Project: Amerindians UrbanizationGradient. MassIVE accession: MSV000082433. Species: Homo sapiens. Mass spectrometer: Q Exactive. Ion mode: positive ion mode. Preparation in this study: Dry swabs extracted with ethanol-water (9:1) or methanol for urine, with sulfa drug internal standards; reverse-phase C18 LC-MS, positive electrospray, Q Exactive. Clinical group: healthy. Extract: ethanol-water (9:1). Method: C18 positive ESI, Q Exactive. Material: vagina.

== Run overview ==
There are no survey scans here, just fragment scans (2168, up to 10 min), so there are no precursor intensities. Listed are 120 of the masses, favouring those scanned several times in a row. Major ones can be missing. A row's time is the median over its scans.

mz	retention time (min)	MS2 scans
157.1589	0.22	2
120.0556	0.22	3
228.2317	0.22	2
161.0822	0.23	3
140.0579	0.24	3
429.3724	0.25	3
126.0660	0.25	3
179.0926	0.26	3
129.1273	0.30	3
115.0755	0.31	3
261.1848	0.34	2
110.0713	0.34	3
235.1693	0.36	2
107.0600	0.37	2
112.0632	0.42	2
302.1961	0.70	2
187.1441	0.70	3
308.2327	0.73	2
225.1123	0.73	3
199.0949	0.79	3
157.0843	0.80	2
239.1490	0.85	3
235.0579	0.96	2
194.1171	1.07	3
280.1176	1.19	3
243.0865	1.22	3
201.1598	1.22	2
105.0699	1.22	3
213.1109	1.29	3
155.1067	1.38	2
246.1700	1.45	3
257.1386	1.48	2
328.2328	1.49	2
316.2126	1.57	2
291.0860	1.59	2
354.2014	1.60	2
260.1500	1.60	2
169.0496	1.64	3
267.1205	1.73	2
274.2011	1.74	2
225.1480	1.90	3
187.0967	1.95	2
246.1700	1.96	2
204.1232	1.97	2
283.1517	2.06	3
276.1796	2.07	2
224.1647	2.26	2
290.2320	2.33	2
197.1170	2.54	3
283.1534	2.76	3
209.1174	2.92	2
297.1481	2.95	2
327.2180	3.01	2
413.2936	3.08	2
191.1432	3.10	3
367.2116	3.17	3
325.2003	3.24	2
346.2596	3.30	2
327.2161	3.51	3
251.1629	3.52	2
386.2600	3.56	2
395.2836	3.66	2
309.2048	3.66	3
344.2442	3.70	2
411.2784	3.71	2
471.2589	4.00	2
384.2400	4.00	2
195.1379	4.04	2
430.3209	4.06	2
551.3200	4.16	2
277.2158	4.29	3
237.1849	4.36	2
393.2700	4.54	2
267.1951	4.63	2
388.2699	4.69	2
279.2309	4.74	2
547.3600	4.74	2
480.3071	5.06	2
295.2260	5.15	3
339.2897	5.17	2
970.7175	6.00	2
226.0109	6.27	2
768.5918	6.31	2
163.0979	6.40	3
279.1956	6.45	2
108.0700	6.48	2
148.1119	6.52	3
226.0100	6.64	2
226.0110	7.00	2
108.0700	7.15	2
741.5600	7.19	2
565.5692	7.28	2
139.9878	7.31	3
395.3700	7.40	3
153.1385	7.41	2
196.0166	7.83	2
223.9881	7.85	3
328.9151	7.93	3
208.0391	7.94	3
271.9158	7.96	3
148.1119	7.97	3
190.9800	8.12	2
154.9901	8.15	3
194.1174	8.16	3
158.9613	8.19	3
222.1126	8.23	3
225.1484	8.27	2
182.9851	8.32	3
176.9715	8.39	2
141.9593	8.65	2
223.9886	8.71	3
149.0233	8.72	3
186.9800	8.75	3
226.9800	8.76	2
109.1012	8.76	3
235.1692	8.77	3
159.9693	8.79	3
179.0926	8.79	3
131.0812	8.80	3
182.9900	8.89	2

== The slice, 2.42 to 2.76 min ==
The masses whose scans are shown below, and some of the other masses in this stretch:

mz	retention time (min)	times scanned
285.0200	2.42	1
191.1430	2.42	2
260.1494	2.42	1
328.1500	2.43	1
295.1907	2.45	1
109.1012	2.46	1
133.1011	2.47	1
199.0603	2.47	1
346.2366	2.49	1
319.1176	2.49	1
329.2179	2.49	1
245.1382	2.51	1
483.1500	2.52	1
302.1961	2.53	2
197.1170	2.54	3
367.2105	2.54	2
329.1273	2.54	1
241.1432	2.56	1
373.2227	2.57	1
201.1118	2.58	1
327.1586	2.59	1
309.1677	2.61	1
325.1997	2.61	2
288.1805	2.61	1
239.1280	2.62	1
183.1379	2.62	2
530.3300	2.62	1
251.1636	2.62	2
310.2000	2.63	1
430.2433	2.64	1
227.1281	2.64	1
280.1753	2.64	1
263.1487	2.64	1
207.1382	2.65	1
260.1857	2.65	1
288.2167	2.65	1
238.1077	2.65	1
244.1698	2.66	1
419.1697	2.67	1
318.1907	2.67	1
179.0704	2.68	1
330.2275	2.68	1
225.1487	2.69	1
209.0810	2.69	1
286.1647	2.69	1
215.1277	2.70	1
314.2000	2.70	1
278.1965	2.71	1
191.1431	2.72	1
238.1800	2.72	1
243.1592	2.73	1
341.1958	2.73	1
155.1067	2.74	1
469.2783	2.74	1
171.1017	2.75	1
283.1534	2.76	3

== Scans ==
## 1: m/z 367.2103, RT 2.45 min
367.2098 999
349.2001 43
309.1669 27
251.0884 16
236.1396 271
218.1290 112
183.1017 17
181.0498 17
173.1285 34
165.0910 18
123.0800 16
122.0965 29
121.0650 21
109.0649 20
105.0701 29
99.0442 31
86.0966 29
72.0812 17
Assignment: Losses from the precursor: H2O to 349.2001. Fragments with one fitting formula: 122.0965 C8H12N+, 105.0701 C8H9+, 86.0966 C5H12N+, 72.0812 C4H10N+.

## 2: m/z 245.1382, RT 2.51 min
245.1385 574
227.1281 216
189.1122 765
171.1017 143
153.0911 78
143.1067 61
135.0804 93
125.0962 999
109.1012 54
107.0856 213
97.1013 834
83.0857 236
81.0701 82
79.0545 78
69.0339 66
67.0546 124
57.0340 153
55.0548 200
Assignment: Ion formula C12H21O5+; adduct and structure open.
Peak formulas, by exact mass: 55.0548: C4H7+ | 57.0340: C3H5O+ | 67.0546: C5H7+ | 69.0339: C4H5O+ | 79.0545: C6H7+ | 81.0701: C6H9+ | 83.0857: C6H11+ | 97.1013: C7H13+ | 107.0856: C8H11+ | 109.1012: C8H13+ | 135.0804: C9H11O+ | 143.1067: C8H15O2+ | 153.0911: C9H13O2+ (loss of C3H8O3) | 171.1017: C9H15O3+ (loss of C3H6O2) | 189.1122: C9H17O4+ (loss of C3H4O) | 227.1281: C12H19O4+ (loss of H2O) | 245.1385: C12H21O5+ (precursor)

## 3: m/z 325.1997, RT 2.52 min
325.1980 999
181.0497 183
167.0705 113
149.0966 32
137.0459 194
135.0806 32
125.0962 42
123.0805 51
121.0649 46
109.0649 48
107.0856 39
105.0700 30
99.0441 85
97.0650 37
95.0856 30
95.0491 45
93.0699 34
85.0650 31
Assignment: Fragments with one fitting formula: 149.0966 C10H13O+, 107.0856 C8H11+, 105.0700 C8H9+, 97.0650 C6H9O+, 95.0856 C7H11+, 93.0699 C7H9+.

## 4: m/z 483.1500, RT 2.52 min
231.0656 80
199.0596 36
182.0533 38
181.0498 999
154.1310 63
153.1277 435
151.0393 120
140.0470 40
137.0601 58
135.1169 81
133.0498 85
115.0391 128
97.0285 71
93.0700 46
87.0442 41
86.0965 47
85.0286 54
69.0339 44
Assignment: C22H27O12+; most likely C22H26O12 as [M+H]+. No structure assigned. Likely class: Tannins.
Peak formulas, by exact mass: 69.0339: C4H5O+ | 85.0286: C4H5O2+ | 87.0442: C4H7O2+ | 93.0700: C7H9+ | 97.0285: C5H5O2+ | 115.0391: C5H7O3+ | 133.0498: C5H9O4+ | 135.1169: C10H15+ | 137.0601: C8H9O2+ | 151.0393: C8H7O3+ | 153.1277: C10H17O+ | 181.0498: C9H9O4+ | 231.0656: C13H11O4+
Ranked candidates for C22H26O12 [M+H]+: COc1cc(OC2OC(COC(=O)c3cc(OC)c(O)c(OC)c3)C(O)C(O)C2O)ccc1O: 0.13 | 4-Hydroxy-2-methoxyphenol 1-O-(6-O-syringoyl)glucoside, COc1cc(O)ccc1OC1OC(COC(=O)c2cc(OC)c(O)c(OC)c2)C(O)C(O)C1O: 0.07 | something else: 0.80

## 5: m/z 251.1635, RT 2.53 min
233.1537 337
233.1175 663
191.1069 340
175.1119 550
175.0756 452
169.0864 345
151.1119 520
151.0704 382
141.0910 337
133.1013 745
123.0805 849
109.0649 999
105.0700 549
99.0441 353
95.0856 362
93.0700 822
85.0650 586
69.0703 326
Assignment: Ion formula C15H23O3+; adduct and structure open.
Peak formulas, by exact mass: 69.0703: C5H9+ | 85.0650: C5H9O+ | 93.0700: C7H9+ | 95.0856: C7H11+ | 99.0441: C5H7O2+ | 105.0700: C8H9+ | 109.0649: C7H9O+ | 141.0910: C8H13O2+ | 151.1119: C10H15O+ | 169.0864: C9H13O3+ (loss of C6H10) | 175.1119: C12H15O+ (loss of C3H8O2) | 191.1069: C12H15O2+ (loss of C3H8O) | 233.1537: C15H21O2+ (loss of H2O)

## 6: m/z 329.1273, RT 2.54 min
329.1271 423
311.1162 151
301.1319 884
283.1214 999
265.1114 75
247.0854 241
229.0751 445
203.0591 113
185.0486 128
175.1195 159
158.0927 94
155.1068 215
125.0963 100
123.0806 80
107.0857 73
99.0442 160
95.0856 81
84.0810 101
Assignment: Likely metal adduct ion. This scan alone may not settle the call.

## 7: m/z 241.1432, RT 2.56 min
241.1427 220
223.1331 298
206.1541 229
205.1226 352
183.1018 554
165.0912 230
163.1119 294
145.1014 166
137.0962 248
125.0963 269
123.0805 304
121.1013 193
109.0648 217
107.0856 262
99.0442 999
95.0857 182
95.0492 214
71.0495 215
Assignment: C13H21O4+; most likely C13H20O4 as [M+H]+. No structure assigned.
Peak formulas, by exact mass: 71.0495: C4H7O+ | 95.0492: C6H7O+ | 95.0857: C7H11+ | 99.0442: C5H7O2+ | 107.0856: C8H11+ | 109.0648: C7H9O+ | 137.0962: C9H13O+ | 145.1014: C11H13+ | 163.1119: C11H15O+ (loss of C2H6O3) | 165.0912: C10H13O2+ (loss of C3H8O2) | 183.1018: C10H15O3+ (loss of C3H6O) | 205.1226: C13H17O2+ (loss of 2 H2O) | 223.1331: C13H19O3+ (loss of H2O) | 241.1427: C13H21O4+ (precursor)

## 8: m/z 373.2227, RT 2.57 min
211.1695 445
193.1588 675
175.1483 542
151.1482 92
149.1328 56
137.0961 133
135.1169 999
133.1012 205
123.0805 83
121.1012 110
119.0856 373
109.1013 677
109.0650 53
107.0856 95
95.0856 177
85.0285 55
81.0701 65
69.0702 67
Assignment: C19H33O7+; most likely C19H32O7 as [M+H]+. No structure assigned. Likely class: Fatty Acyls.
Peak formulas, by exact mass: 69.0702: C5H9+ | 81.0701: C6H9+ | 85.0285: C4H5O2+ | 95.0856: C7H11+ | 107.0856: C8H11+ | 109.0650: C7H9O+ | 109.1013: C8H13+ | 119.0856: C9H11+ | 135.1169: C10H15+ | 137.0961: C9H13O+ | 149.1328: C11H17+ | 151.1482: C11H19+ | 175.1483: C13H19+ | 193.1588: C13H21O+ | 211.1695: C13H23O2+
Ranked candidates for C19H32O7 [M+H]+: CC1=CC(=O)CC(C)(C)C1CCC(C)OC1OC(CO)C(O)C(O)C1O: 0.12 | something else: 0.88

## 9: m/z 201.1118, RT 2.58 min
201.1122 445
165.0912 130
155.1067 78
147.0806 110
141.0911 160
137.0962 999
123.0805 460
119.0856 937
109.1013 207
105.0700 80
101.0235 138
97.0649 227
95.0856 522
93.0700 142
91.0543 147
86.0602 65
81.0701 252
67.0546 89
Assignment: Level 3: related to FA 12:2;O2, with -C2H4 (-28.0313 Da). So [M+H]+ of C10H16O4. The scaffold is a hypothesis.
Peak formulas, by exact mass: 67.0546: C5H7+ | 81.0701: C6H9+ | 91.0543: C7H7+ | 93.0700: C7H9+ | 95.0856: C7H11+ | 97.0649: C6H9O+ | 105.0700: C8H9+ | 109.1013: C8H13+ (loss of C2H4O4) | 119.0856: C9H11+ | 137.0962: C9H13O+ (loss of CH2O2 + H2O) | 141.0911: C8H13O2+ (loss of C2H4O2) | 147.0806: C10H11O+ (loss of 3 H2O) | 155.1067: C9H15O2+ (loss of CH2O2) | 165.0912: C10H13O2+ (loss of 2 H2O) | 201.1122: C10H17O4+ (precursor)

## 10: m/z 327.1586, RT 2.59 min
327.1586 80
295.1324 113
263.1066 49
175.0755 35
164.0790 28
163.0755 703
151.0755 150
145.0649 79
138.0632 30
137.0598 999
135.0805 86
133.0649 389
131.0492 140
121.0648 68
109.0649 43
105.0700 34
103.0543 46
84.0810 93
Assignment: Ion formula C20H23O4+; adduct and structure open.
Peak formulas, by exact mass: 103.0543: C8H7+ | 109.0649: C7H9O+ | 121.0648: C8H9O+ | 131.0492: C9H7O+ | 133.0649: C9H9O+ | 135.0805: C9H11O+ | 137.0598: C8H9O2+ | 145.0649: C10H9O+ | 151.0755: C9H11O2+ | 163.0755: C10H11O2+ | 263.1066: C18H15O2+ | 295.1324: C19H19O3+ (loss of CH4O) | 327.1586: C20H23O4+ (precursor)

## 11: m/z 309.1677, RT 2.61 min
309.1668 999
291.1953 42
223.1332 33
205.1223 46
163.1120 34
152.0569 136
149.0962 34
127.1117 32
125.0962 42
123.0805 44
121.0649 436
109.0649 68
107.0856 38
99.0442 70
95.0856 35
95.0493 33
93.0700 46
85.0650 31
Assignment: Fragments with one fitting formula: 107.0856 C8H11+, 95.0856 C7H11+, 93.0700 C7H9+, 85.0650 C5H9O+.

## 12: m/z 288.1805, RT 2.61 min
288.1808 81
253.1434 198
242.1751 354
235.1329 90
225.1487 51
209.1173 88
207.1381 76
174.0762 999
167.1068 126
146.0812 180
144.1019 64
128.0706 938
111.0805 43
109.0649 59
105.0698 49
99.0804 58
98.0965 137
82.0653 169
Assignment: C14H26NO5+; most likely C14H25NO5 as [M+H]+. No structure assigned. Likely class: Carboxylic acids and derivatives.
Peak formulas, by exact mass: 82.0653: C5H8N+ | 98.0965: C6H12N+ | 99.0804: C6H11O+ | 105.0698: C8H9+ | 109.0649: C7H9O+ | 111.0805: C7H11O+ | 128.0706: C6H10NO2+ | 144.1019: C7H14NO2+ | 146.0812: C6H12NO3+ | 167.1068: C10H15O2+ | 174.0762: C7H12NO4+ | 207.1381: C13H19O2+ | 209.1173: C12H17O3+ | 225.1487: C13H21O3+ (loss of CH5NO2) | 235.1329: C14H19O3+ (loss of 2 H2O + NH3) | 242.1751: C13H24NO3+ (loss of CH2O2) | 253.1434: C14H21O4+ (loss of H2O + NH3) | 288.1808: C14H26NO5+ (precursor)

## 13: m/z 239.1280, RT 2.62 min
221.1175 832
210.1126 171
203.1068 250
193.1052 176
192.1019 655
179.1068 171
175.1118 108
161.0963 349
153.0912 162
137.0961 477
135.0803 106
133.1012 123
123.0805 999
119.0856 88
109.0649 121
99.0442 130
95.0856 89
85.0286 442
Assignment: C13H19O4+; most likely C13H18O4 as [M+H]+. No structure assigned.
Peak formulas, by exact mass: 85.0286: C4H5O2+ | 95.0856: C7H11+ | 99.0442: C5H7O2+ | 109.0649: C7H9O+ | 119.0856: C9H11+ | 135.0803: C9H11O+ | 137.0961: C9H13O+ | 153.0912: C9H13O2+ (loss of C4H6O2) | 161.0963: C11H13O+ (loss of C2H6O3) | 175.1118: C12H15O+ (loss of CH2O2 + H2O) | 179.1068: C11H15O2+ (loss of C2H4O2) | 203.1068: C13H15O2+ (loss of 2 H2O) | 221.1175: C13H17O3+ (loss of H2O)

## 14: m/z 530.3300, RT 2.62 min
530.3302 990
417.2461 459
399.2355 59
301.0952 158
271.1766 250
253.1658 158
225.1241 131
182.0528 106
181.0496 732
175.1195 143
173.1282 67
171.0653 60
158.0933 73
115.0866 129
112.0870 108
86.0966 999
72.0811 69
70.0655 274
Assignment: C23H44N7O7+; most likely C23H43N7O7 as [M+H]+. No structure assigned.
Peak formulas, by exact mass: 70.0655: C4H8N+ | 72.0811: C4H10N+ | 86.0966: C5H12N+ | 112.0870: C5H10N3+ | 115.0866: C5H11N2O+ | 158.0933: C6H12N3O2+ | 171.0653: C8H11O4+ | 173.1282: C8H17N2O2+ | 175.1195: C6H15N4O2+ | 181.0496: C9H9O4+ | 225.1241: C11H17N2O3+ | 271.1766: C12H23N4O3+ | 399.2355: C17H31N6O5+ | 417.2461: C17H33N6O6+ | 530.3302: C23H44N7O7+ (precursor)

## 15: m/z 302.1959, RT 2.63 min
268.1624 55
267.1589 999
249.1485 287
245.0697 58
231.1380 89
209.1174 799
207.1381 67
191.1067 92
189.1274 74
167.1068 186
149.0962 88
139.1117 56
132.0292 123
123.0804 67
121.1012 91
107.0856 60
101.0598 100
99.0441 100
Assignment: C15H28NO5+; most likely C15H24O5 as [M+NH4]+. No structure assigned.
Peak formulas, by exact mass: 99.0441: C5H7O2+ | 101.0598: C5H9O2+ | 107.0856: C8H11+ | 139.1117: C9H15O+ | 149.0962: C10H13O+ | 167.1068: C10H15O2+ | 189.1274: C13H17O+ | 191.1067: C12H15O2+ | 207.1381: C13H19O2+ | 209.1174: C12H17O3+ | 231.1380: C15H19O2+ | 249.1485: C15H21O3+ (loss of 2 H2O + NH3) | 267.1589: C15H23O4+ (loss of H2O + NH3)

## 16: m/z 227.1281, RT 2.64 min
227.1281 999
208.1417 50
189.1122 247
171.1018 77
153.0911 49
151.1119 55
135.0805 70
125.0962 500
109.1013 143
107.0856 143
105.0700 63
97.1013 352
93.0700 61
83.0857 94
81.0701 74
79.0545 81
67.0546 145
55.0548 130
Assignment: Ion formula C12H19O4+; adduct and structure open.
Peak formulas, by exact mass: 55.0548: C4H7+ | 67.0546: C5H7+ | 79.0545: C6H7+ | 81.0701: C6H9+ | 83.0857: C6H11+ | 93.0700: C7H9+ | 97.1013: C7H13+ | 105.0700: C8H9+ | 107.0856: C8H11+ | 109.1013: C8H13+ | 135.0805: C9H11O+ (loss of C3H8O3) | 151.1119: C10H15O+ (loss of C2H4O3) | 153.0911: C9H13O2+ (loss of C3H6O2) | 171.1018: C9H15O3+ (loss of C3H4O) | 189.1122: C9H17O4+ (loss of C3H2) | 227.1281: C12H19O4+ (precursor)

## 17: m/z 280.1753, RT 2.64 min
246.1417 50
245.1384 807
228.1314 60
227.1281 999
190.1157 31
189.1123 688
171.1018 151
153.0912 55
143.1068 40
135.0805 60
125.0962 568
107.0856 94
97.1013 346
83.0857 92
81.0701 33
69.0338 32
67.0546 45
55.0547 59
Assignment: C12H26NO6+; most likely C12H22O6 as [M+NH4]+. No structure assigned.
Peak formulas, by exact mass: 55.0547: C4H7+ | 67.0546: C5H7+ | 83.0857: C6H11+ | 97.1013: C7H13+ | 107.0856: C8H11+ | 135.0805: C9H11O+ | 143.1068: C8H15O2+ | 153.0912: C9H13O2+ | 171.1018: C9H15O3+ | 189.1123: C9H17O4+ (loss of C3H9NO2) | 227.1281: C12H19O4+ (loss of 2 H2O + NH3) | 245.1384: C12H21O5+ (loss of H2O + NH3)

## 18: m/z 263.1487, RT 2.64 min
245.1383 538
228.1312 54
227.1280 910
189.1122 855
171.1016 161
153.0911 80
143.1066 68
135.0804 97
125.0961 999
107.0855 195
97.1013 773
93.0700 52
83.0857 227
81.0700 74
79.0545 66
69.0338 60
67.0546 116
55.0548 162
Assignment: Elutes with scan 17, and together they fit one molecule, C12H22O6, as [M+NH4]+ there and [M+H]+ here. Level 3: C12H22O6 | [M+H]+ | MG 9:1;O2 or isomer. Class: monoacylglycerol.
Peak formulas, by exact mass: 55.0548: C4H7+ | 67.0546: C5H7+ | 69.0338: C4H5O+ | 79.0545: C6H7+ | 81.0700: C6H9+ | 83.0857: C6H11+ | 93.0700: C7H9+ | 97.1013: C7H13+ | 107.0855: C8H11+ | 135.0804: C9H11O+ | 143.1066: C8H15O2+ | 153.0911: C9H13O2+ | 171.1016: C9H15O3+ (loss of C3H8O3) | 189.1122: C9H17O4+ (loss of C3H6O2) | 227.1280: C12H19O4+ (loss of 2 H2O) | 245.1383: C12H21O5+ (loss of H2O)

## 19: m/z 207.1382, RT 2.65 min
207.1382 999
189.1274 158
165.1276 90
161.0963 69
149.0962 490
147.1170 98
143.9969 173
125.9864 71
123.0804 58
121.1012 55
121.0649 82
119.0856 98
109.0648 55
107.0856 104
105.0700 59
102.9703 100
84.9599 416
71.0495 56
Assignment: Ion formula C13H19O2+; adduct and structure open.
Peak formulas, by exact mass: 71.0495: C4H7O+ | 105.0700: C8H9+ | 107.0856: C8H11+ | 109.0648: C7H9O+ (loss of C6H10O) | 119.0856: C9H11+ (loss of C4H8O2) | 121.0649: C8H9O+ (loss of C5H10O) | 147.1170: C11H15+ (loss of C2H4O2) | 149.0962: C10H13O+ (loss of C3H6O) | 161.0963: C11H13O+ (loss of C2H6O) | 165.1276: C11H17O+ (loss of C2H2O) | 189.1274: C13H17O+ (loss of H2O) | 207.1382: C13H19O2+ (precursor)

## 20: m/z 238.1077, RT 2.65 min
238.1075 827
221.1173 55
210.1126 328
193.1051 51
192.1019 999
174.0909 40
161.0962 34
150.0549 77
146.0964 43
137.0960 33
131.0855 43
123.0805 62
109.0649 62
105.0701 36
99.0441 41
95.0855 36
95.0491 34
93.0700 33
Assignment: C12H16NO4+; most likely C12H15NO4 as [M+H]+. No structure assigned.
Peak formulas, by exact mass: 99.0441: C5H7O2+ | 109.0649: C7H9O+ | 131.0855: C10H11+ | 146.0964: C10H12N+ (loss of C2H4O4) | 150.0549: C8H8NO2+ (loss of C4H8O2) | 192.1019: C11H14NO2+ (loss of CH2O2) | 210.1126: C11H16NO3+ (loss of CO) | 238.1075: C12H16NO4+ (precursor)

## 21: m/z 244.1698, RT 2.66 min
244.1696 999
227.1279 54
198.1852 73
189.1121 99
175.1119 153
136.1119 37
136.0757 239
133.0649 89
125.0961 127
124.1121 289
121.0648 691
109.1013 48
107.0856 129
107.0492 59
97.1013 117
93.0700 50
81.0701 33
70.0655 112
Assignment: Ion formula C16H22NO+; adduct and structure open.
Peak formulas, by exact mass: 70.0655: C4H8N+ | 81.0701: C6H9+ | 93.0700: C7H9+ | 97.1013: C7H13+ | 107.0492: C7H7O+ | 107.0856: C8H11+ | 109.1013: C8H13+ | 121.0648: C8H9O+ | 124.1121: C8H14N+ | 133.0649: C9H9O+ | 136.0757: C8H10NO+ | 136.1119: C9H14N+ | 175.1119: C12H15O+ (loss of C4H7N) | 244.1696: C16H22NO+ (precursor)

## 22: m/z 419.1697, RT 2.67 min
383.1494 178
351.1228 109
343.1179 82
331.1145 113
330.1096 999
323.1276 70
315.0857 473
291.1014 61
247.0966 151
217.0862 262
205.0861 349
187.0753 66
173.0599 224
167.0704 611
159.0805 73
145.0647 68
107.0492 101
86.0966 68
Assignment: C22H26O8, [M+H]+: syringaresinol or an isomer (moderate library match). COc1cc(C2OCC3C(c4cc(OC)c(O)c(OC)c4)OCC23)cc(OC)c1O. (Furanoid lignans).
Peak formulas, by exact mass: 107.0492: C7H7O+ | 145.0647: C10H9O+ | 167.0704: C9H11O3+ | 173.0599: C11H9O2+ | 187.0753: C12H11O2+ | 205.0861: C12H13O3+ | 217.0862: C13H13O3+ | 247.0966: C14H15O4+ | 291.1014: C19H15O3+ | 315.0857: C17H15O6+ | 330.1096: C18H18O6+• | 343.1179: C19H19O6+ (loss of C3H8O2) | 351.1228: C21H19O5+

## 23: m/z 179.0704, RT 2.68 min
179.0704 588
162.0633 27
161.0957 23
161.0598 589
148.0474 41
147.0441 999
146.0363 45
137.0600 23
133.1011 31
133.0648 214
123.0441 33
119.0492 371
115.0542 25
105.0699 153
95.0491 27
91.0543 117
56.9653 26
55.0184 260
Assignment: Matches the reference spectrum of Coniferyl aldehyde. Formula C10H10O3, ion [M+H]+, structure COc1cc(C=CC=O)ccc1O. No standard was run, so an isomer is possible. Class: Benzenoids / Phenols.
Peak formulas, by exact mass: 55.0184: C3H3O+ | 91.0543: C7H7+ benzyl/tropylium | 95.0491: C6H7O+ (loss of C4H4O2) | 105.0699: C8H9+ (loss of C2H2O3) | 115.0542: C9H7+ (loss of CH2O2 + H2O) | 119.0492: C8H7O+ (loss of C2H4O2) | 123.0441: C7H7O2+ from *c1ccc(O)c(OC)c1 | 133.0648: C9H9O+ (loss of CH2O2) | 137.0600: C8H9O2+ (loss of C2H2O) | 147.0441: C9H7O2+ coumaroyl acylium | 161.0598: C10H9O2+ (loss of H2O) | 179.0704: C10H11O3+ (precursor)

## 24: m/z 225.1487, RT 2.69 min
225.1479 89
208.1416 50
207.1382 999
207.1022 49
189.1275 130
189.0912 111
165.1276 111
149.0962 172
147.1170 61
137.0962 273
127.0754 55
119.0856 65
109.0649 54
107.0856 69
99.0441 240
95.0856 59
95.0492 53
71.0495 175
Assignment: Ion formula C13H21O3+; adduct and structure open.
Peak formulas, by exact mass: 71.0495: C4H7O+ | 95.0492: C6H7O+ | 95.0856: C7H11+ | 99.0441: C5H7O2+ | 107.0856: C8H11+ | 109.0649: C7H9O+ | 119.0856: C9H11+ | 127.0754: C7H11O2+ (loss of C6H10O) | 137.0962: C9H13O+ (loss of C4H8O2) | 147.1170: C11H15+ (loss of C2H6O3) | 149.0962: C10H13O+ (loss of C3H8O2) | 165.1276: C11H17O+ (loss of C2H4O2) | 189.1275: C13H17O+ (loss of 2 H2O) | 207.1382: C13H19O2+ (loss of H2O) | 225.1479: C13H21O3+ (precursor)

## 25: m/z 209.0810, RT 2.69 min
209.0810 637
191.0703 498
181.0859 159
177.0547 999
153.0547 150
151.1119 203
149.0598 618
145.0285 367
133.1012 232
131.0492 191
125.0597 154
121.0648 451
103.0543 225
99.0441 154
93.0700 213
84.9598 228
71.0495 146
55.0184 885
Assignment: [M+H]+ of C11H12O4. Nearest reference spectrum Sinapaldehyde, COc1cc(C=CC=O)cc(OC)c1O; the fit is partial, so an isomer is as likely. Belongs to Benzenoids > Phenols.
Peak formulas, by exact mass: 55.0184: C3H3O+ | 93.0700: C7H9+ | 103.0543: C8H7+ | 121.0648: C8H9O+ (loss of C3H4O3) | 131.0492: C9H7O+ (loss of C2H6O3) | 145.0285: C9H5O2+ | 149.0598: C9H9O2+ (loss of C2H4O2) | 153.0547: C8H9O3+ (loss of C3H4O) | 177.0547: C10H9O3+ (loss of CH4O) | 191.0703: C11H11O3+ (loss of H2O) | 209.0810: C11H13O4+ (precursor)

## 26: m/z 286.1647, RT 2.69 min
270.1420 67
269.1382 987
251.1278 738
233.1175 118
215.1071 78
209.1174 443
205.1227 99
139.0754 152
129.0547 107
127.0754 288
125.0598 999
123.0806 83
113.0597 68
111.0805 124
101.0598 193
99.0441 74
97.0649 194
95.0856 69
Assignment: C14H24NO5+; most likely C14H20O5 as [M+NH4]+. No structure assigned.
Peak formulas, by exact mass: 95.0856: C7H11+ | 97.0649: C6H9O+ | 99.0441: C5H7O2+ | 101.0598: C5H9O2+ | 111.0805: C7H11O+ | 113.0597: C6H9O2+ | 125.0598: C7H9O2+ | 127.0754: C7H11O2+ | 129.0547: C6H9O3+ | 139.0754: C8H11O2+ | 205.1227: C13H17O2+ | 209.1174: C12H17O3+ (loss of C2H7NO2) | 215.1071: C14H15O2+ | 233.1175: C14H17O3+ (loss of 2 H2O + NH3) | 251.1278: C14H19O4+ (loss of H2O + NH3) | 269.1382: C14H21O5+ (loss of NH3)
Ranked candidates for C14H20O5 [M+NH4]+: CC1(C2CCC(C3(C)CCC(=O)O3)O2)CCC(=O)O1: 0.47 | something else: 0.53

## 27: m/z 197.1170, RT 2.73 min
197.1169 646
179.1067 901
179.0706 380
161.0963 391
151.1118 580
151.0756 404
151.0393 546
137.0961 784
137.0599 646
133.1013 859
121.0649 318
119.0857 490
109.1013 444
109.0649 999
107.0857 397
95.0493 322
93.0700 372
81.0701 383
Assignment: Ion formula C11H17O3+; adduct and structure open.
Peak formulas, by exact mass: 81.0701: C6H9+ | 93.0700: C7H9+ | 95.0493: C6H7O+ | 107.0857: C8H11+ (loss of C3H6O3) | 109.0649: C7H9O+ (loss of C4H8O2) | 109.1013: C8H13+ (loss of C3H4O3) | 119.0857: C9H11+ (loss of C2H6O3) | 121.0649: C8H9O+ (loss of C3H8O2) | 137.0599: C8H9O2+ (loss of C3H8O) | 137.0961: C9H13O+ (loss of C2H4O2) | 151.0756: C9H11O2+ (loss of C2H6O) | 151.1118: C10H15O+ (loss of CH2O2) | 161.0963: C11H13O+ (loss of 2 H2O) | 179.1067: C11H15O2+ (loss of H2O) | 197.1169: C11H17O3+ (precursor)

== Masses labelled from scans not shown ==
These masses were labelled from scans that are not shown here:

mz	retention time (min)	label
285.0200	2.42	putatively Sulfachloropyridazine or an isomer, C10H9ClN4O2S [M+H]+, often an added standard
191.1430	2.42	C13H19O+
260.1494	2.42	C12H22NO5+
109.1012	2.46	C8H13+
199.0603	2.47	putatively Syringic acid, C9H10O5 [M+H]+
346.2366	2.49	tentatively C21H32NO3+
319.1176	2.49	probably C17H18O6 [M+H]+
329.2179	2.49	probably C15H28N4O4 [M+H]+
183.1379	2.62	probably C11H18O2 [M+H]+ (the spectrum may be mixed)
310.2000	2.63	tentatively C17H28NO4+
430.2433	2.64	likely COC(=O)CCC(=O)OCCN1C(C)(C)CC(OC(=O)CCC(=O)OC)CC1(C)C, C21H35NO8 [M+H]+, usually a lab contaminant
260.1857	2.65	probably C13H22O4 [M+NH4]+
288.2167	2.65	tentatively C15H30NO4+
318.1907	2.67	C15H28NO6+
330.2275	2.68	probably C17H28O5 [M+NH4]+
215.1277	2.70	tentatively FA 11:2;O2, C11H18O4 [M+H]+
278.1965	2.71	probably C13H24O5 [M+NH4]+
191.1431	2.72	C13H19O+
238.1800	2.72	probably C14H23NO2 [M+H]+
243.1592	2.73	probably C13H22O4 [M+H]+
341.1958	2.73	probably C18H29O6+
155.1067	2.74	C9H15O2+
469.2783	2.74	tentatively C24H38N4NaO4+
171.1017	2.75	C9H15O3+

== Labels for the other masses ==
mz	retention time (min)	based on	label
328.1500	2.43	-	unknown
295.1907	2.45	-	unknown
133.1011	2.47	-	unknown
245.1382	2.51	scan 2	C12H21O5+
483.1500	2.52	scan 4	probably C22H26O12 [M+H]+
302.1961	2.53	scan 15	probably C15H24O5 [M+NH4]+
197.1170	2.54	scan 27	C11H17O3+
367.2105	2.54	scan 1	unknown
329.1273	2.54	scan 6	probably a metal adduct ion
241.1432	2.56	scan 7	probably C13H20O4 [M+H]+
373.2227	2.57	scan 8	probably C19H32O7 [M+H]+
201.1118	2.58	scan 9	probably C10H16O4 [M+H]+
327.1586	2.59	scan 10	C20H23O4+
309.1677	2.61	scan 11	unknown
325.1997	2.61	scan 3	unknown
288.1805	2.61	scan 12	probably C14H25NO5 [M+H]+
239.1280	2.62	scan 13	probably C13H18O4 [M+H]+
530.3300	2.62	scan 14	probably C23H43N7O7 [M+H]+
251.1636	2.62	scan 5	C15H23O3+
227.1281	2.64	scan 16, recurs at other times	C12H19O4+ (perhaps background, or a peak's tail)
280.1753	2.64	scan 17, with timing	probably [M+NH4]+ of the molecule that gives 263.1487 (tentatively MG 9:1;O2 or an isomer)
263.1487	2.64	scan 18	tentatively MG 9:1;O2 or an isomer, C12H22O6 [M+H]+
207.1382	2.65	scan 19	C13H19O2+
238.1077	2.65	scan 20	probably C12H15NO4 [M+H]+
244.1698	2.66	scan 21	C16H22NO+
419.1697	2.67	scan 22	tentatively syringaresinol or an isomer, C22H26O8 [M+H]+
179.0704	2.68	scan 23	putatively Coniferyl aldehyde, C10H10O3 [M+H]+
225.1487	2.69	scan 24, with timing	probably [M+H-H2O]+ of the molecule that gives 243.1592 (C13H22O4)
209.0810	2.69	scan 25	tentatively Sinapaldehyde or an isomer, C11H12O4 [M+H]+
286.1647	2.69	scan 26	probably C14H20O5 [M+NH4]+
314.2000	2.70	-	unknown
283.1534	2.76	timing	probably [M+Na]+ of the molecule that gives 278.1965 (C13H24O5)

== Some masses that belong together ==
- At 2.64 min, 2 masses probably come from one molecule, tentatively MG 9:1;O2 or an isomer (C12H22O6): 263.1487 [M+H]+ and 280.1753 [M+NH4]+.
- At 2.71 min, 2 masses probably come from one molecule, C13H24O5: 278.1965 [M+NH4]+ and 283.1534 [M+Na]+.
- At 2.73 min, 2 masses probably come from one molecule, C13H22O4: 243.1592 [M+H]+ and 225.1487 [M+H-H2O]+.